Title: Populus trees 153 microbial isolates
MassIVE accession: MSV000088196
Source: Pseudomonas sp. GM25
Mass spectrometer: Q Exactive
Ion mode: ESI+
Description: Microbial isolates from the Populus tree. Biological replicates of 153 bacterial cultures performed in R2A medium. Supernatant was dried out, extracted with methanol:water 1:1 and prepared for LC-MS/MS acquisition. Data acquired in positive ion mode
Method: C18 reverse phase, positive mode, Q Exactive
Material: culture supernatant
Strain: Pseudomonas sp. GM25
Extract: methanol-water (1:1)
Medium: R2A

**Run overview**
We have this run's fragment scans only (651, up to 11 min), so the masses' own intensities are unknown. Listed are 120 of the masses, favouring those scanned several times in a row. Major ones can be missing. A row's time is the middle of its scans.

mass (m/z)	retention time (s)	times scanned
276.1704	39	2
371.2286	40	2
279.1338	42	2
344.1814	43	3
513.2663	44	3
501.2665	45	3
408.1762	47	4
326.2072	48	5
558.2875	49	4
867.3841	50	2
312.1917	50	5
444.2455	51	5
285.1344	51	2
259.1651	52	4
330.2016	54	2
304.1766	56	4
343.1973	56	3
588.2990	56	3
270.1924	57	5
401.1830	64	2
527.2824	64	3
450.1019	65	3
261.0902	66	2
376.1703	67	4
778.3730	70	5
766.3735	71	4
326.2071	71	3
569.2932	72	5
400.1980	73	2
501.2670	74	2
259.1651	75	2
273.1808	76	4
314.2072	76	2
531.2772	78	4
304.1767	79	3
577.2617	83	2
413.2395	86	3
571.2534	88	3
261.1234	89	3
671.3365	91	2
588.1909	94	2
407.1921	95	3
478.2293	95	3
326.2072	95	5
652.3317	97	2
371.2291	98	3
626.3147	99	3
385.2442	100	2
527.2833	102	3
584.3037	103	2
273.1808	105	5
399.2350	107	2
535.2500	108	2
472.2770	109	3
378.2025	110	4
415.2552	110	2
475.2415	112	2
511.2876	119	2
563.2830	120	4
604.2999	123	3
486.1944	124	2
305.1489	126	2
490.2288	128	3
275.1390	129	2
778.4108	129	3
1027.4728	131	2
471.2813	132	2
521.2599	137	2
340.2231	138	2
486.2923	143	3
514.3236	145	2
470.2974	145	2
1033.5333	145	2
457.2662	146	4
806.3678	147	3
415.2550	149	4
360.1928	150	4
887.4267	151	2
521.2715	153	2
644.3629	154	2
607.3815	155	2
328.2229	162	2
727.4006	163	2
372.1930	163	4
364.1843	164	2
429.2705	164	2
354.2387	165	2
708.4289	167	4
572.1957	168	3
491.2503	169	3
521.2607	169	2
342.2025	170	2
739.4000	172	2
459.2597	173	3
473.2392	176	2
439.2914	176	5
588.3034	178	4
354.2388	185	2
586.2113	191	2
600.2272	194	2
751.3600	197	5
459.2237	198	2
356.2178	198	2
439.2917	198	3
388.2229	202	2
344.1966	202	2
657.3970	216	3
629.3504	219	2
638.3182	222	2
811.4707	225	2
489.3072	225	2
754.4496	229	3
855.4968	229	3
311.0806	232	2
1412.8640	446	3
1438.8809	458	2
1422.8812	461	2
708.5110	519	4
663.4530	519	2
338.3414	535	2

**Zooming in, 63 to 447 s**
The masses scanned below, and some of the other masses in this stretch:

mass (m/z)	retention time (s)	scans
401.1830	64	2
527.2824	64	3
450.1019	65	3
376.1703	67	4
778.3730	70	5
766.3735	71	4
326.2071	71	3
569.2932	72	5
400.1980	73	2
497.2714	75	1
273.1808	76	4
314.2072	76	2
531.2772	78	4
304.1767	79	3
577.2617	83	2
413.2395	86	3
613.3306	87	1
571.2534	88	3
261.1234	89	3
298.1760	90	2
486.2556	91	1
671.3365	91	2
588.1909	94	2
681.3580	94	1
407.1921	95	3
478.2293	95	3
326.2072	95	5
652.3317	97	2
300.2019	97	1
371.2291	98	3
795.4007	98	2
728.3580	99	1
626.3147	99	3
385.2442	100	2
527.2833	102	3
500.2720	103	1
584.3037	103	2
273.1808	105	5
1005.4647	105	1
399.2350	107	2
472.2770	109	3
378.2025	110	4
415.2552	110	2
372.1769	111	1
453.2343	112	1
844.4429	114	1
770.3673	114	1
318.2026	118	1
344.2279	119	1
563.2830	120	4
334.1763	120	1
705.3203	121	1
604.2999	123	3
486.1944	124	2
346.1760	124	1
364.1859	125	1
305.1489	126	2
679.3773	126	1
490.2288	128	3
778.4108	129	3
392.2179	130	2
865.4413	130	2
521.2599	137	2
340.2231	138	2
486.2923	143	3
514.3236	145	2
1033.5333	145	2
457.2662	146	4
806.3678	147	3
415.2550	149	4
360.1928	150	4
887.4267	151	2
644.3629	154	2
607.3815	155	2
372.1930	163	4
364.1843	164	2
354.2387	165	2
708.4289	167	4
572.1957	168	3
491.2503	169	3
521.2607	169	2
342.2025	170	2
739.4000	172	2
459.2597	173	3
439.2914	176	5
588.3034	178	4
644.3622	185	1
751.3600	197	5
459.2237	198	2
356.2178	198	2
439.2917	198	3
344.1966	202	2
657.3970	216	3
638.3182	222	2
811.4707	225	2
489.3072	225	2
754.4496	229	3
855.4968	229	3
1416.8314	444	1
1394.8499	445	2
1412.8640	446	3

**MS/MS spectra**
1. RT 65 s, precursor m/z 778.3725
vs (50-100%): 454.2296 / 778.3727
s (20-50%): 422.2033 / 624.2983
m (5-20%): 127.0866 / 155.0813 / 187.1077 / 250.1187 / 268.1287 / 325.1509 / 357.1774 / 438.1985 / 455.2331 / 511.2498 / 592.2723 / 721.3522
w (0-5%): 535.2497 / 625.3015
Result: Fragment formulas: 721.3522 C32H49N8O11+, 624.2983 C27H42N7O10+, 592.2723 C26H38N7O9+, 250.1187 C12H16N3O3+, 155.0813 C7H11N2O2+, 127.0866 C6H11N2O+. Ion C34H52N9O12+, likely [M+H]+ of C34H51N9O12; structure open.
Ranked candidates for C34H51N9O12 [M+H]+: CC(NC(=O)C1CCCN1C(=O)CNC(=O)C1CC(O)CN1C(=O)C1CCCN1C(=O)CNC(=O)C1CC(O)CN1C(=O)C1CCCN1C(=O)CN)C(=O)O (in silico): 12%; other: 88%

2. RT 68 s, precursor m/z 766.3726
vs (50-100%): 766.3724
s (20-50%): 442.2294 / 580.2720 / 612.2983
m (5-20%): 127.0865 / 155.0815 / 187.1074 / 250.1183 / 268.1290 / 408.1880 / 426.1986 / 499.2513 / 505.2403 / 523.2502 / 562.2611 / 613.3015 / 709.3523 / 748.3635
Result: Losses from the precursor: H2O to 748.3635. Ion formula probably C33H52N9O12+.

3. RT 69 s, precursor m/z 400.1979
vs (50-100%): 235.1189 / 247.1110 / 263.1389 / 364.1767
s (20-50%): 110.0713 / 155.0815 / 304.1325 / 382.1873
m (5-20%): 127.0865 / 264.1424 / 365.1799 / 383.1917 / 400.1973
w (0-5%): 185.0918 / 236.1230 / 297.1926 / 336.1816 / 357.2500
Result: Losses from the precursor: H2O to 382.1873, 2 H2O to 364.1767. Fragment formulas: 364.1767 C20H22N5O2+, 263.1389 C14H19N2O3+, 235.1189 C11H15N4O2+, 110.0713 C5H8N3+. [M+H]+ of C20H25N5O4; a weak lead is NC(Cc1cnc[nH]1)C(=O)N1CCCC1C(=O)NC(Cc1ccccc1)C(=O)O or something close to it.

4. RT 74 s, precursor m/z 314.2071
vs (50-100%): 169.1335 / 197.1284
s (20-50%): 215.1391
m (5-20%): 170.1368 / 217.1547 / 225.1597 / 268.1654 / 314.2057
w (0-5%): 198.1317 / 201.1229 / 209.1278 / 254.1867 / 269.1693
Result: [M+H]+ of C15H27N3O4; a weak lead is Pro-Val-Val, CC(C)C(NC(=O)C(NC(=O)C1CCCN1)C(C)C)C(=O)O or something close to it.

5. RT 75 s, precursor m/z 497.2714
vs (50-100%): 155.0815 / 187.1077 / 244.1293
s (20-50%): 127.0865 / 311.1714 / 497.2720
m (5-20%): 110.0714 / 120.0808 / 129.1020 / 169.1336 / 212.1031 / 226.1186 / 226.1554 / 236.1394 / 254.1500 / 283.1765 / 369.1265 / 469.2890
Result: Peaks explained: 244.1293 C10H18N3O4+, 187.1077 C8H15N2O3+, 155.0815 C7H11N2O2+, 127.0865 C6H11N2O+. [M+H]+ of C22H36N6O7; probably CC(NC(=O)C1CCCN1C(=O)CNC(=O)C(NC(=O)C1CCCN1C(=O)CN)C(C)C)C(=O)O or a near isomer. Class: Polypeptides.

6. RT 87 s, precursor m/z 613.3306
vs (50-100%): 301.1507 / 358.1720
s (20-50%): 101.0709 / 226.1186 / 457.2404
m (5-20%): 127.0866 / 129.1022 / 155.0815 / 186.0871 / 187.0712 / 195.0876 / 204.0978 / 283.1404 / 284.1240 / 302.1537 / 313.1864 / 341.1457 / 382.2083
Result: Ion C26H45N8O9+, likely [M+H]+ of C26H44N8O9; structure open.

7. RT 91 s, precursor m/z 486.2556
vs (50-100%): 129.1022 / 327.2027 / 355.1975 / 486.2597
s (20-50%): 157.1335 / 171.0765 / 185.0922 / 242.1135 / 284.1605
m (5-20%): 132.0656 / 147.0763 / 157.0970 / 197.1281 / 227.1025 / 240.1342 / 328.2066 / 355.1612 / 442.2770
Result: Tentative formulas, best first: C21H36N5O8+, score 0.56. If right, neutral C21H35N5O8, [M+H]+. Assuming C21H36N5O8+: assigned product ions: 355.1975 C16H27N4O5+, 242.1135 C10H16N3O4+.

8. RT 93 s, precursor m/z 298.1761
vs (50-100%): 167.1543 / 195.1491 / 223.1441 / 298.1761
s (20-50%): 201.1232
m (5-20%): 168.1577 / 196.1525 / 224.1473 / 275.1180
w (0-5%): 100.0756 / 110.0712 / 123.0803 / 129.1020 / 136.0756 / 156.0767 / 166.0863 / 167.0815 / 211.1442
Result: Losses from the precursor: C2H5NO2 to 223.1441. Fragments: 195.1491 C11H19N2O+, 167.1543 C10H19N2+. Ion formula probably C14H24N3O4+.

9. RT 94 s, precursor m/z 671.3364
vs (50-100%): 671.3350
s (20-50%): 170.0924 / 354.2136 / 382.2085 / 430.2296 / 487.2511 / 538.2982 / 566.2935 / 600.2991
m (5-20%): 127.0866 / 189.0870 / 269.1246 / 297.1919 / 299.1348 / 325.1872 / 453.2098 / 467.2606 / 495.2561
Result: Fragments with one fitting formula: 170.0924 C7H12N3O2+, 127.0866 C6H11N2O+.

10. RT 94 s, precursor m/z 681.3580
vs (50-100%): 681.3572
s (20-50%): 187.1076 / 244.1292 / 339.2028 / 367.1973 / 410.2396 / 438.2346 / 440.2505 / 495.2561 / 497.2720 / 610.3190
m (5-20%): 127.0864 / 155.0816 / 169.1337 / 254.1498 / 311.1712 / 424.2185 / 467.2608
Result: Ion C30H49N8O10+, likely [M+H]+ of C30H48N8O10; structure open.
Ranked candidates for C30H48N8O10 [M+H]+: CC(N)C(=O)N1CC(O)CC1C(=O)NCC(=O)N1CCCC1C(=O)NC(C(=O)NCC(=O)N1CCCC1C(=O)NC(C)C(=O)O)C(C)C (in silico): 13%; other: 87%

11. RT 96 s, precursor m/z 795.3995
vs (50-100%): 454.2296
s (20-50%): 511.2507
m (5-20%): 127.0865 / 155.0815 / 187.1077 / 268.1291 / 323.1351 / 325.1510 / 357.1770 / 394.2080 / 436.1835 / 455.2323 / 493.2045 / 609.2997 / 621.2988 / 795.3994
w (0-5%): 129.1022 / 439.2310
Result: Fragments with one fitting formula: 155.0815 C7H11N2O2+, 127.0865 C6H11N2O+.

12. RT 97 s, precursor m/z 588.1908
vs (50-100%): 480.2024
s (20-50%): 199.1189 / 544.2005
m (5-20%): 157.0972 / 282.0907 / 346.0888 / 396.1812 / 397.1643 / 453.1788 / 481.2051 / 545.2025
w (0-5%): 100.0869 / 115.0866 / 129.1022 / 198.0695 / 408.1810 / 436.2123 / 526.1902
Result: Losses from the precursor: CO2 to 544.2005. Fragments with one fitting formula: 157.0972 C7H13N2O2+.

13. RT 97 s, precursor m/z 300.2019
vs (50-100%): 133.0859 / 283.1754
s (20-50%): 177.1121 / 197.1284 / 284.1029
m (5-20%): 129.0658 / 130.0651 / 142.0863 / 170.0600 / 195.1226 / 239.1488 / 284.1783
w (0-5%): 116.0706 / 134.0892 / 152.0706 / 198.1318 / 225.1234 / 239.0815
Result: Losses from the precursor: NH3 to 283.1754. [M+NH4]+ of C12H26O7; probably Hexaethylene glycol, OCCOCCOCCOCCOCCOCCO or a near isomer.
Ranked candidates for C12H26O7 [M+NH4]+: Hexaethylene glycol, OCCOCCOCCOCCOCCOCCO: 47%; other: 53%

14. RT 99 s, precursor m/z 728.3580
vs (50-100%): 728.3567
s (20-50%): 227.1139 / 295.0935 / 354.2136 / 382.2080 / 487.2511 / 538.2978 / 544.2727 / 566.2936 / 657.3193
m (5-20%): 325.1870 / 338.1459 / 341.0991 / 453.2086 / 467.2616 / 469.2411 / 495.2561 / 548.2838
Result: Not annotated.

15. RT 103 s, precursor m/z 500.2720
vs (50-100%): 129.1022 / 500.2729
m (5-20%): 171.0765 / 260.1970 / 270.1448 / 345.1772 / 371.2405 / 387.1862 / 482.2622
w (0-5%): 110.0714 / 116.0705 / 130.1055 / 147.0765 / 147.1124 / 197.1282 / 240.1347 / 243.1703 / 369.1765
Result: Ion formula probably C22H38N5O8+.

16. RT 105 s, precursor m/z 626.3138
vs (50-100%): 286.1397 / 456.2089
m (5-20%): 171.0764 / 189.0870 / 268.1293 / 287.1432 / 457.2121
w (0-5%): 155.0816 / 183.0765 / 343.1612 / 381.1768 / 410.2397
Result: Fragments: 456.2089 C19H30N5O8+, 286.1397 C12H20N3O5+, 189.0870 C7H13N2O4+, 171.0764 C7H11N2O3+. Ion formula probably C27H44N7O10+.

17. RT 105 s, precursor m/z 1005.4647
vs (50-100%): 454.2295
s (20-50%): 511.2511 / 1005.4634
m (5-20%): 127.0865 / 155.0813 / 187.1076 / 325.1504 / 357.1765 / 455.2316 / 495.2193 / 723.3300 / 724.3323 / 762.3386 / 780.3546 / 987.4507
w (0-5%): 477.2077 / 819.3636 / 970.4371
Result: Fragments with one fitting formula: 155.0813 C7H11N2O2+, 127.0865 C6H11N2O+.

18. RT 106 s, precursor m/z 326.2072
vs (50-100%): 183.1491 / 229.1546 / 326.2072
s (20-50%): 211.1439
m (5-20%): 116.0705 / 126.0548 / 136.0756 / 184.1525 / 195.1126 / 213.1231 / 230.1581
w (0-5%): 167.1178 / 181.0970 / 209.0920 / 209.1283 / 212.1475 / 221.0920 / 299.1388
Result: Ion C16H28N3O4+, likely [M+H]+ of C16H27N3O4; structure open. Class: Polypeptides.
Ranked candidates for C16H27N3O4 [M+H]+: Pro-Ile-Pro, CCC(C)C(NC(=O)C1CCCN1)C(=O)N1CCCC1C(=O)O: 20%; Pro-Pro-Ile, CCC(C)C(NC(=O)C1CCCN1C(=O)C1CCCN1)C(=O)O: 11%; Pro-Leu-Pro, CC(C)CC(NC(=O)C1CCCN1)C(=O)N1CCCC1C(=O)O: 8%; Pro-Pro-Leu, CC(C)CC(NC(=O)C1CCCN1C(=O)C1CCCN1)C(=O)O: 5%; other: 56%

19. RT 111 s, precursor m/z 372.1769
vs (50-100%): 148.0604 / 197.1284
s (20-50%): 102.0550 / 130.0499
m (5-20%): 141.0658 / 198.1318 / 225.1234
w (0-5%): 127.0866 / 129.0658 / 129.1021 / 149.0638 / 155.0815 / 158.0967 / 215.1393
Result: Assigned product ions: 197.1284 C10H17N2O2+, 148.0604 C5H10NO4+, 130.0499 C5H8NO3+, 102.0550 C4H8NO2+. Ion C16H26N3O7+, likely [M+H]+ of C16H25N3O7; structure open. Class: Polypeptides.
Ranked candidates for C16H25N3O7 [M+H]+: CC(C)CC(NC(=O)C1CCC(=O)N1)C(=O)NC(CCC(=O)O)C(=O)O (in silico): 11%; CCC(C)C(NC(=O)C1CCC(=O)N1)C(=O)NC(CCC(=O)O)C(=O)O (in silico): 3%; other: 86%

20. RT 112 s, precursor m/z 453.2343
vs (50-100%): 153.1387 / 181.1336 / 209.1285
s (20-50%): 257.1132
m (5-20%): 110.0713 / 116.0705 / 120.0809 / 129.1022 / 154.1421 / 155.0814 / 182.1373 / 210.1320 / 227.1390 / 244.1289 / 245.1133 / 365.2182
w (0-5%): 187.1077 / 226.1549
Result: Ion C21H33N4O7+, likely [M+H]+ of C21H32N4O7; structure open.

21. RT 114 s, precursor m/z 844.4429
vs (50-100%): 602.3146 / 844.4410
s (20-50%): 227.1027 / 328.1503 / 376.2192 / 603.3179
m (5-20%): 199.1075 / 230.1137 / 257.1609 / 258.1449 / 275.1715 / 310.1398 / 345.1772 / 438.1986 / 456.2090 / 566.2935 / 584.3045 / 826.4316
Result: Fragment formulas: 328.1503 C14H22N3O6+, 310.1398 C14H20N3O5+, 227.1027 C10H15N2O4+. Ion formula probably C36H62N9O14+.

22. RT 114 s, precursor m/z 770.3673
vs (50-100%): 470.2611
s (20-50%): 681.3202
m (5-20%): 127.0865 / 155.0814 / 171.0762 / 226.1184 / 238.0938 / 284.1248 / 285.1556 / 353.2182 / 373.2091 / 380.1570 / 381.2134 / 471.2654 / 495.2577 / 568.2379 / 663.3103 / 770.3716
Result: Fragments with one fitting formula: 171.0762 C7H11N2O3+, 155.0814 C7H11N2O2+, 127.0865 C6H11N2O+.

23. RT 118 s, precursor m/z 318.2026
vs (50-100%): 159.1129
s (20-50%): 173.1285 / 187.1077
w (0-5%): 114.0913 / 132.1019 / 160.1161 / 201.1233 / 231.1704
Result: Ion C14H28N3O5+, likely [M+H]+ of C14H27N3O5; structure open. Class: Carboxylic acids and derivatives.
Ranked candidates for C14H27N3O5 [M+H]+: Ser-Val-Leu, CC(C)CC(NC(=O)C(NC(=O)C(N)CO)C(C)C)C(=O)O: 25%; Ser-Val-Ile, CCC(C)C(NC(=O)C(NC(=O)C(N)CO)C(C)C)C(=O)O: 12%; other: 63%

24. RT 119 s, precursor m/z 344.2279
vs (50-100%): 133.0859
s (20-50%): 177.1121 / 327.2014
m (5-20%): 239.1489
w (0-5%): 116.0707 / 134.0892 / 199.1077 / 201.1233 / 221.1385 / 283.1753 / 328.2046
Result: Losses from the precursor: NH3 to 327.2014. Fragment formulas: 327.2014 C14H31O8+, 177.1121 C8H17O4+, 133.0859 C6H13O3+. [M+NH4]+ of C14H30O8, probably heptaethylene glycol, OCCOCCOCCOCCOCCOCCOCCO. Class: Organooxygen compounds.
Ranked candidates for C14H30O8 [M+NH4]+: heptaethylene glycol, OCCOCCOCCOCCOCCOCCOCCO: 80%; other: 20%

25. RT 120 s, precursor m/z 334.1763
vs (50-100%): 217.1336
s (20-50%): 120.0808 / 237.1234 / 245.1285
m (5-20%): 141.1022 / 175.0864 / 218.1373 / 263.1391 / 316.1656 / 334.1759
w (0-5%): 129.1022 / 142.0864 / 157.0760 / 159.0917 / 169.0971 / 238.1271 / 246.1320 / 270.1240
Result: Losses from the precursor: H2O to 316.1656. [M+H]+ of C17H23N3O4; a weak lead is Pro-Phe-Ala, CC(NC(=O)C(Cc1ccccc1)NC(=O)C1CCCN1)C(=O)O or something close to it. Class: Polypeptides.
Ranked candidates for C17H23N3O4 [M+H]+: Pro-Phe-Ala, CC(NC(=O)C(Cc1ccccc1)NC(=O)C1CCCN1)C(=O)O: 38%; other: 62%

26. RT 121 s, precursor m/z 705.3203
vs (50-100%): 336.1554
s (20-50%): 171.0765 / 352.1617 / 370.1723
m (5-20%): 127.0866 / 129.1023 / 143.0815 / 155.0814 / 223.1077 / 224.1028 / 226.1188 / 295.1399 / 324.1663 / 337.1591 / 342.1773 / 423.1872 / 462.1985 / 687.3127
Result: Ion C31H45N8O11+, likely [M+H]+ of C31H44N8O11; structure open.

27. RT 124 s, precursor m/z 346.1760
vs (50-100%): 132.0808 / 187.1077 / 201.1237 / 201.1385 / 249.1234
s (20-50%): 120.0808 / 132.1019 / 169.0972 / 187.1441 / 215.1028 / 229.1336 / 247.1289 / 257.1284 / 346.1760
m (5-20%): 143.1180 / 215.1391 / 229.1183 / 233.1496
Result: Ion formula probably C18H24N3O4+. Another ion of the same compound would help confirm this.

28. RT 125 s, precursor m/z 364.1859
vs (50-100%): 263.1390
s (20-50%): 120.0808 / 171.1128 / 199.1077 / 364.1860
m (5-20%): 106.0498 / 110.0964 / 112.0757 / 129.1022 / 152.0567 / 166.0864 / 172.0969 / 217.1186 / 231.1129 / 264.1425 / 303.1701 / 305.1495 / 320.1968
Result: Assigned product ions: 305.1495 C16H21N2O4+, 263.1390 C14H19N2O3+, 199.1077 C9H15N2O3+, 171.1128 C8H15N2O2+, 166.0864 C9H12NO2+, 120.0808 C8H10N+. [M+H]+ of C18H25N3O5; probably Thr-Pro-Phe, CC(O)C(N)C(=O)N1CCCC1C(=O)NC(Cc1ccccc1)C(=O)O or a near isomer.

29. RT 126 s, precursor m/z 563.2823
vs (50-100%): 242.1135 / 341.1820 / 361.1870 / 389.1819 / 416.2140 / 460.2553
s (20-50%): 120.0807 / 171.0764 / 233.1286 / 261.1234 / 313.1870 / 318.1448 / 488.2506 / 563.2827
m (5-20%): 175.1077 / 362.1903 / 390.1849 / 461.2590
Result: Losses from the precursor: C2H5NO2 to 488.2506. Ion C26H39N6O8+, likely [M+H]+ of C26H38N6O8; structure open.
Ranked candidates for C26H38N6O8 [M+H]+: CC(NC(=O)CNC(=O)C1CC(O)CN1C(=O)C(N)Cc1ccccc1)C(=O)NC(C(=O)NCC(=O)O)C(C)C (in silico): 18%; other: 82%

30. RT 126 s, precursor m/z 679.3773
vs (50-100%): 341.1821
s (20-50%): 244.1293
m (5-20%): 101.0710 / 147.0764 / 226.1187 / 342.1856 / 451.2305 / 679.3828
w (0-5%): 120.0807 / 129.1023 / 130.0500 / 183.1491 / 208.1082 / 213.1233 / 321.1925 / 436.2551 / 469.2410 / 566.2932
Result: Peaks explained: 244.1293 C10H18N3O4+, 147.0764 C5H11N2O3+. Ion formula probably C31H51N8O9+.

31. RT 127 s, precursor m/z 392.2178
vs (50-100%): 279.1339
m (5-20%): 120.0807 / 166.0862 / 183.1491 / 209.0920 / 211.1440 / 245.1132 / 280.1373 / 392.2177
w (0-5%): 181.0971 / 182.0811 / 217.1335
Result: [M+H]+ of C20H29N3O5; a weak lead is Ile-Pro-Tyr, CCC(C)C(N)C(=O)N1CCCC1C(=O)NC(Cc1ccc(O)cc1)C(=O)O or something close to it. Class: Carboxylic acids and derivatives.
Ranked candidates for C20H29N3O5 [M+H]+: Ile-Pro-Tyr, CCC(C)C(N)C(=O)N1CCCC1C(=O)NC(Cc1ccc(O)cc1)C(=O)O: 16%; Leu-Pro-Tyr, CC(C)CC(N)C(=O)N1CCCC1C(=O)NC(Cc1ccc(O)cc1)C(=O)O: 11%; other: 73%

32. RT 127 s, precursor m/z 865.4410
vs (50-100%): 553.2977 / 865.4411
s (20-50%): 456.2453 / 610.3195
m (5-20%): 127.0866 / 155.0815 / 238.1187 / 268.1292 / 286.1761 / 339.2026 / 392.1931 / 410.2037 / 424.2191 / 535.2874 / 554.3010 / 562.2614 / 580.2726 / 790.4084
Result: Losses from the precursor: C2H5NO2 to 790.4084. Ion formula probably C38H61N10O13+.

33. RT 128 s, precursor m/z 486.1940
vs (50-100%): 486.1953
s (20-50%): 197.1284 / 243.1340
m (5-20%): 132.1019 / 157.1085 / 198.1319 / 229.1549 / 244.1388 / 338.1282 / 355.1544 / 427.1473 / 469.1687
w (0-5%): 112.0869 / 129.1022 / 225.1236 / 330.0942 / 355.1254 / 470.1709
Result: Losses from the precursor: NH3 to 469.1687. Fragments with one fitting formula: 157.1085 C6H13N4O+, 132.1019 C6H14NO2+, 112.0869 C5H10N3+.

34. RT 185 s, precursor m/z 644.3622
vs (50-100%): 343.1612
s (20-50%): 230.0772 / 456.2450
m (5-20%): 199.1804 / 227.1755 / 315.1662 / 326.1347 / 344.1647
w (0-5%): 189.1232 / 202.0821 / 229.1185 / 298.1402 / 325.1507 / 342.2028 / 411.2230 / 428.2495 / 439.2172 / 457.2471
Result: Ion C28H50N7O10+, likely [M+H]+ of C28H49N7O10; structure open.

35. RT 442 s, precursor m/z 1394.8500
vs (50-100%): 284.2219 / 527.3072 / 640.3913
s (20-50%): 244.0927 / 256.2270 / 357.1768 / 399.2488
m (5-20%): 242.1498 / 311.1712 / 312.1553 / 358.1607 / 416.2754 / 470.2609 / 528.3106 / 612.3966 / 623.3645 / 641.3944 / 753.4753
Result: Fragment formulas: 284.2219 C16H30NO3+, 244.0927 C9H14N3O5+. [M+H]+ of C66H115N13O19; a weak lead is Gacamide A, CCCCCCCC(O)CC(=O)NC(CC(C)C)C(=O)NC(CC(=O)O)C(=O)NC(CCC(N)=O)C(=O)NC(C(=O)NC(CC(C)C)C(=O)NC(CCC(N)=O)C(=O)NC1COC(=O)C(C(C)CC)NC(=O)C(CO)NC(=O)C(CC(C)C)NC(=O)C(CC(C)C)NC1=O)C(C)CC or something close to it.

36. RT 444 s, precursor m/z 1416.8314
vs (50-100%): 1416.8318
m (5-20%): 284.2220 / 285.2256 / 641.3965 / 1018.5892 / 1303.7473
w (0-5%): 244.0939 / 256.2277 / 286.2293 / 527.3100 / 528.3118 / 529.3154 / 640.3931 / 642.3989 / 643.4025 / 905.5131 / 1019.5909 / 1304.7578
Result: Elutes with scan 35, and together they fit one molecule, C66H115N13O19, as [M+H]+ there and [M+Na]+ here. That would make the ion C66H115N13NaO19+.

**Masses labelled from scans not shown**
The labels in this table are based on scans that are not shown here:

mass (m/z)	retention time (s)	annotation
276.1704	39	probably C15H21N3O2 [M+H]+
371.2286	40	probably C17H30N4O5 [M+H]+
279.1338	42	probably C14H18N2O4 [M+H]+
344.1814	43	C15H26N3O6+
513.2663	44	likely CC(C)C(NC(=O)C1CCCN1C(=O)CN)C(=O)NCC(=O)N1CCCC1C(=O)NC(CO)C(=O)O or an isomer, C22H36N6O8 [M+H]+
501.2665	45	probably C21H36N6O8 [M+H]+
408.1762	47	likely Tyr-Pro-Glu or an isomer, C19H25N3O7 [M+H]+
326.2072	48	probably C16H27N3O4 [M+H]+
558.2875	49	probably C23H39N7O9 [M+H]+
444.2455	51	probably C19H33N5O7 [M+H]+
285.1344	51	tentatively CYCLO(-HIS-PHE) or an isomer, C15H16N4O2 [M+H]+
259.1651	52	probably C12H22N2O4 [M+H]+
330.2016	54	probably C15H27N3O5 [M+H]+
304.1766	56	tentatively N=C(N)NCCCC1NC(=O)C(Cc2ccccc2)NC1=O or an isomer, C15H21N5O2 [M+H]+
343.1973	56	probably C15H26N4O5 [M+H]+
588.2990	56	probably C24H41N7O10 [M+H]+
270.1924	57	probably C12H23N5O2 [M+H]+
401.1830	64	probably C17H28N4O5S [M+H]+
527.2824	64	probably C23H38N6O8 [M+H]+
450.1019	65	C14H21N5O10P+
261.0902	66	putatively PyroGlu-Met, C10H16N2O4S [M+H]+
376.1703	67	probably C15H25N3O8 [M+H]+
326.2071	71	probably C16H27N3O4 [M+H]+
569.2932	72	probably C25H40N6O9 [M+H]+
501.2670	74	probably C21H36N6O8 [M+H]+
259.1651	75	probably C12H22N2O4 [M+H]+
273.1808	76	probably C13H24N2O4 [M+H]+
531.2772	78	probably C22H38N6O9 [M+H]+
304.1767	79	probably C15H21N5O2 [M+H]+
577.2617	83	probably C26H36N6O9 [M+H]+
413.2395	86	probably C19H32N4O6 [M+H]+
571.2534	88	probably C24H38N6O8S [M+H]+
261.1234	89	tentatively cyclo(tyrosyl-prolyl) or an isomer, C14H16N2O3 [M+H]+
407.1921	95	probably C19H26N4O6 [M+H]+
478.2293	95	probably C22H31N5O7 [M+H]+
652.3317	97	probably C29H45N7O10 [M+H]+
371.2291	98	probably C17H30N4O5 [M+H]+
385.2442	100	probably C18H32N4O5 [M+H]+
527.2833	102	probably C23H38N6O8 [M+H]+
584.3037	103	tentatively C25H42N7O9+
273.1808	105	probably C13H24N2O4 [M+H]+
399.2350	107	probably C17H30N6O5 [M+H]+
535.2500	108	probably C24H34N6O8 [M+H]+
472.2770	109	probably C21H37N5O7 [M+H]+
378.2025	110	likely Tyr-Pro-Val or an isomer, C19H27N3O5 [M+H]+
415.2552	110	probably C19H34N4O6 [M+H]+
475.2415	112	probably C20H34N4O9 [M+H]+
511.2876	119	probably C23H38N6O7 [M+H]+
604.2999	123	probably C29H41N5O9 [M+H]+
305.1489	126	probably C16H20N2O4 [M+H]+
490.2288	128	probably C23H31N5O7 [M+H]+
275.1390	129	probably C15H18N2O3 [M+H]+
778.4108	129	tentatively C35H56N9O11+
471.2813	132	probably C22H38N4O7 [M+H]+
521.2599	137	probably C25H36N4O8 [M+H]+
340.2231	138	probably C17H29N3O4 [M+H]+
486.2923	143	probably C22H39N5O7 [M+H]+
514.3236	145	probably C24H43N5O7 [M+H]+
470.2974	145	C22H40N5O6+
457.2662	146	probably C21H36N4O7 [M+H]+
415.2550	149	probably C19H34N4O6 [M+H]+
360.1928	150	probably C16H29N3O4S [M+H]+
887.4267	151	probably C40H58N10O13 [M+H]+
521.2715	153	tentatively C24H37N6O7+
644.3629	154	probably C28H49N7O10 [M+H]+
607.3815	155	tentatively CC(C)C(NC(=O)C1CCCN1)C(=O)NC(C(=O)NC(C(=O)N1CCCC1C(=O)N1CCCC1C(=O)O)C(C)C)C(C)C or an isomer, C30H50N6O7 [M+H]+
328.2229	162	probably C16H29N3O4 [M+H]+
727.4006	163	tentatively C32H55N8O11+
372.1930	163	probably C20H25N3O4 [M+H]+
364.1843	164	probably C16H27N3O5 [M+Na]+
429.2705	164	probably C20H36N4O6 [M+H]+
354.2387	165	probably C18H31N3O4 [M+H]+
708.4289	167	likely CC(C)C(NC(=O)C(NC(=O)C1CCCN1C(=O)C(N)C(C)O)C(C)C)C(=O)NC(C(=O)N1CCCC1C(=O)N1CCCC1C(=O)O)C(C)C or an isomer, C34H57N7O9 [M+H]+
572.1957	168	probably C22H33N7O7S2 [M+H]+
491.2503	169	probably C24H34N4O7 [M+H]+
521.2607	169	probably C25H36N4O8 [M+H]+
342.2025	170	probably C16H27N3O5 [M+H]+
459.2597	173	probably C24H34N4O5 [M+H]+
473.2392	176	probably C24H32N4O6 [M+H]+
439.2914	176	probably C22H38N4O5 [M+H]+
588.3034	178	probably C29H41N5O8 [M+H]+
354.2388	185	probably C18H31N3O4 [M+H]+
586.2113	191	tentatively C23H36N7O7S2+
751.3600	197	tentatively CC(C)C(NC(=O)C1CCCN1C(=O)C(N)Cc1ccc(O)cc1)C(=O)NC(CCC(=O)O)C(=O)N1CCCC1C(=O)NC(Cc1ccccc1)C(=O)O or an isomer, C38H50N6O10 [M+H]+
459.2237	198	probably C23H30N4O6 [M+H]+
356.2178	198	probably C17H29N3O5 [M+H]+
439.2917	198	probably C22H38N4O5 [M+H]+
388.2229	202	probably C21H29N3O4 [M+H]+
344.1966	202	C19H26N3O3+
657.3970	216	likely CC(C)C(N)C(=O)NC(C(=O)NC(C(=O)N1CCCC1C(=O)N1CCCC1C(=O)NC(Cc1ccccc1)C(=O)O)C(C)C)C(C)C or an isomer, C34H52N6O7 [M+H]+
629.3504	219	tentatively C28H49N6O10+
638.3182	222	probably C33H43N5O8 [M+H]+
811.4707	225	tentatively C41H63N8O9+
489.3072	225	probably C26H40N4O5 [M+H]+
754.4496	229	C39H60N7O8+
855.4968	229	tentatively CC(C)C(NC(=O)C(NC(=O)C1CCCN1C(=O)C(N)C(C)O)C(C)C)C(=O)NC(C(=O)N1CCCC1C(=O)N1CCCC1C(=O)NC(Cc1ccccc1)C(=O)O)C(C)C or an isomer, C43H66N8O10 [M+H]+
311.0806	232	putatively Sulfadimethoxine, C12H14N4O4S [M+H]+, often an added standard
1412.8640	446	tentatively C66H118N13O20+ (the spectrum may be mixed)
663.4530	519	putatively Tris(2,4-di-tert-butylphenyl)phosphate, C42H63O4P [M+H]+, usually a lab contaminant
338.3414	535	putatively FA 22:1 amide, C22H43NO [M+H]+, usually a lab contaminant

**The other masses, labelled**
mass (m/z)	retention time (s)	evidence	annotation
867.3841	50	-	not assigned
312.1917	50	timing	probably [M+H-H2O]+ of the molecule that gives 330.2016 (C15H27N3O5)
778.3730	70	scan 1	probably C34H51N9O12 [M+H]+
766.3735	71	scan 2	tentatively C33H52N9O12+
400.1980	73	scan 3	tentatively NC(Cc1cnc[nH]1)C(=O)N1CCCC1C(=O)NC(Cc1ccccc1)C(=O)O or an isomer, C20H25N5O4 [M+H]+
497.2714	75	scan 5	likely CC(NC(=O)C1CCCN1C(=O)CNC(=O)C(NC(=O)C1CCCN1C(=O)CN)C(C)C)C(=O)O or an isomer, C22H36N6O7 [M+H]+
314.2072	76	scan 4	tentatively Pro-Val-Val or an isomer, C15H27N3O4 [M+H]+
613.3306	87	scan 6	probably C26H44N8O9 [M+H]+
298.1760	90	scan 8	tentatively C14H24N3O4+
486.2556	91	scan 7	not assigned
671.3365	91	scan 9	not assigned
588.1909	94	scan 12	not assigned
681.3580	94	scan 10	probably C30H48N8O10 [M+H]+
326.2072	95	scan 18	probably C16H27N3O4 [M+H]+
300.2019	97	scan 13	likely Hexaethylene glycol or an isomer, C12H26O7 [M+NH4]+, usually a lab contaminant
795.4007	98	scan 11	not assigned
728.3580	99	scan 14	not assigned
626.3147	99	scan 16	tentatively C27H44N7O10+
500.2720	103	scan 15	tentatively C22H38N5O8+
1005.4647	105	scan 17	not assigned
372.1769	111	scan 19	probably C16H25N3O7 [M+H]+
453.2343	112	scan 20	probably C21H32N4O7 [M+H]+
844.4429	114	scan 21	tentatively C36H62N9O14+
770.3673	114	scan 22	not assigned
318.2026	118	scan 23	probably C14H27N3O5 [M+H]+
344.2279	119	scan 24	likely heptaethylene glycol, C14H30O8 [M+NH4]+, usually a lab contaminant
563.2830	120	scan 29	probably C26H38N6O8 [M+H]+
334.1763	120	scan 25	tentatively Pro-Phe-Ala or an isomer, C17H23N3O4 [M+H]+
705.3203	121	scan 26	probably C31H44N8O11 [M+H]+
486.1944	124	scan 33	not assigned
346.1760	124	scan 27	tentatively C18H24N3O4+
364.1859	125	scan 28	likely Thr-Pro-Phe or an isomer, C18H25N3O5 [M+H]+
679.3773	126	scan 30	tentatively C31H51N8O9+
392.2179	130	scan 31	tentatively Ile-Pro-Tyr or an isomer, C20H29N3O5 [M+H]+
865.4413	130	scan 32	tentatively C38H61N10O13+
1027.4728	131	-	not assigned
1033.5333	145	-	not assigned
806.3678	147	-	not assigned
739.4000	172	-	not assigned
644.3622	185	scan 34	probably C28H49N7O10 [M+H]+
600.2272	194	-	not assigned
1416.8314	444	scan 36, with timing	probably [M+Na]+ of the molecule that gives 1394.8499 (tentatively Gacamide A or an isomer)
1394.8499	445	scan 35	tentatively Gacamide A or an isomer, C66H115N13O19 [M+H]+
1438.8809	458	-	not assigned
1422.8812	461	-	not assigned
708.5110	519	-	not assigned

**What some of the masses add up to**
- At 54 s, 2 masses probably come from one molecule, C15H27N3O5: 330.2016 [M+H]+ and 312.1917 [M+H-H2O]+.
- At 445 s, 2 masses probably come from one molecule, tentatively Gacamide A or an isomer (C66H115N13O19): 1394.8499 [M+H]+ and 1416.8314 [M+Na]+.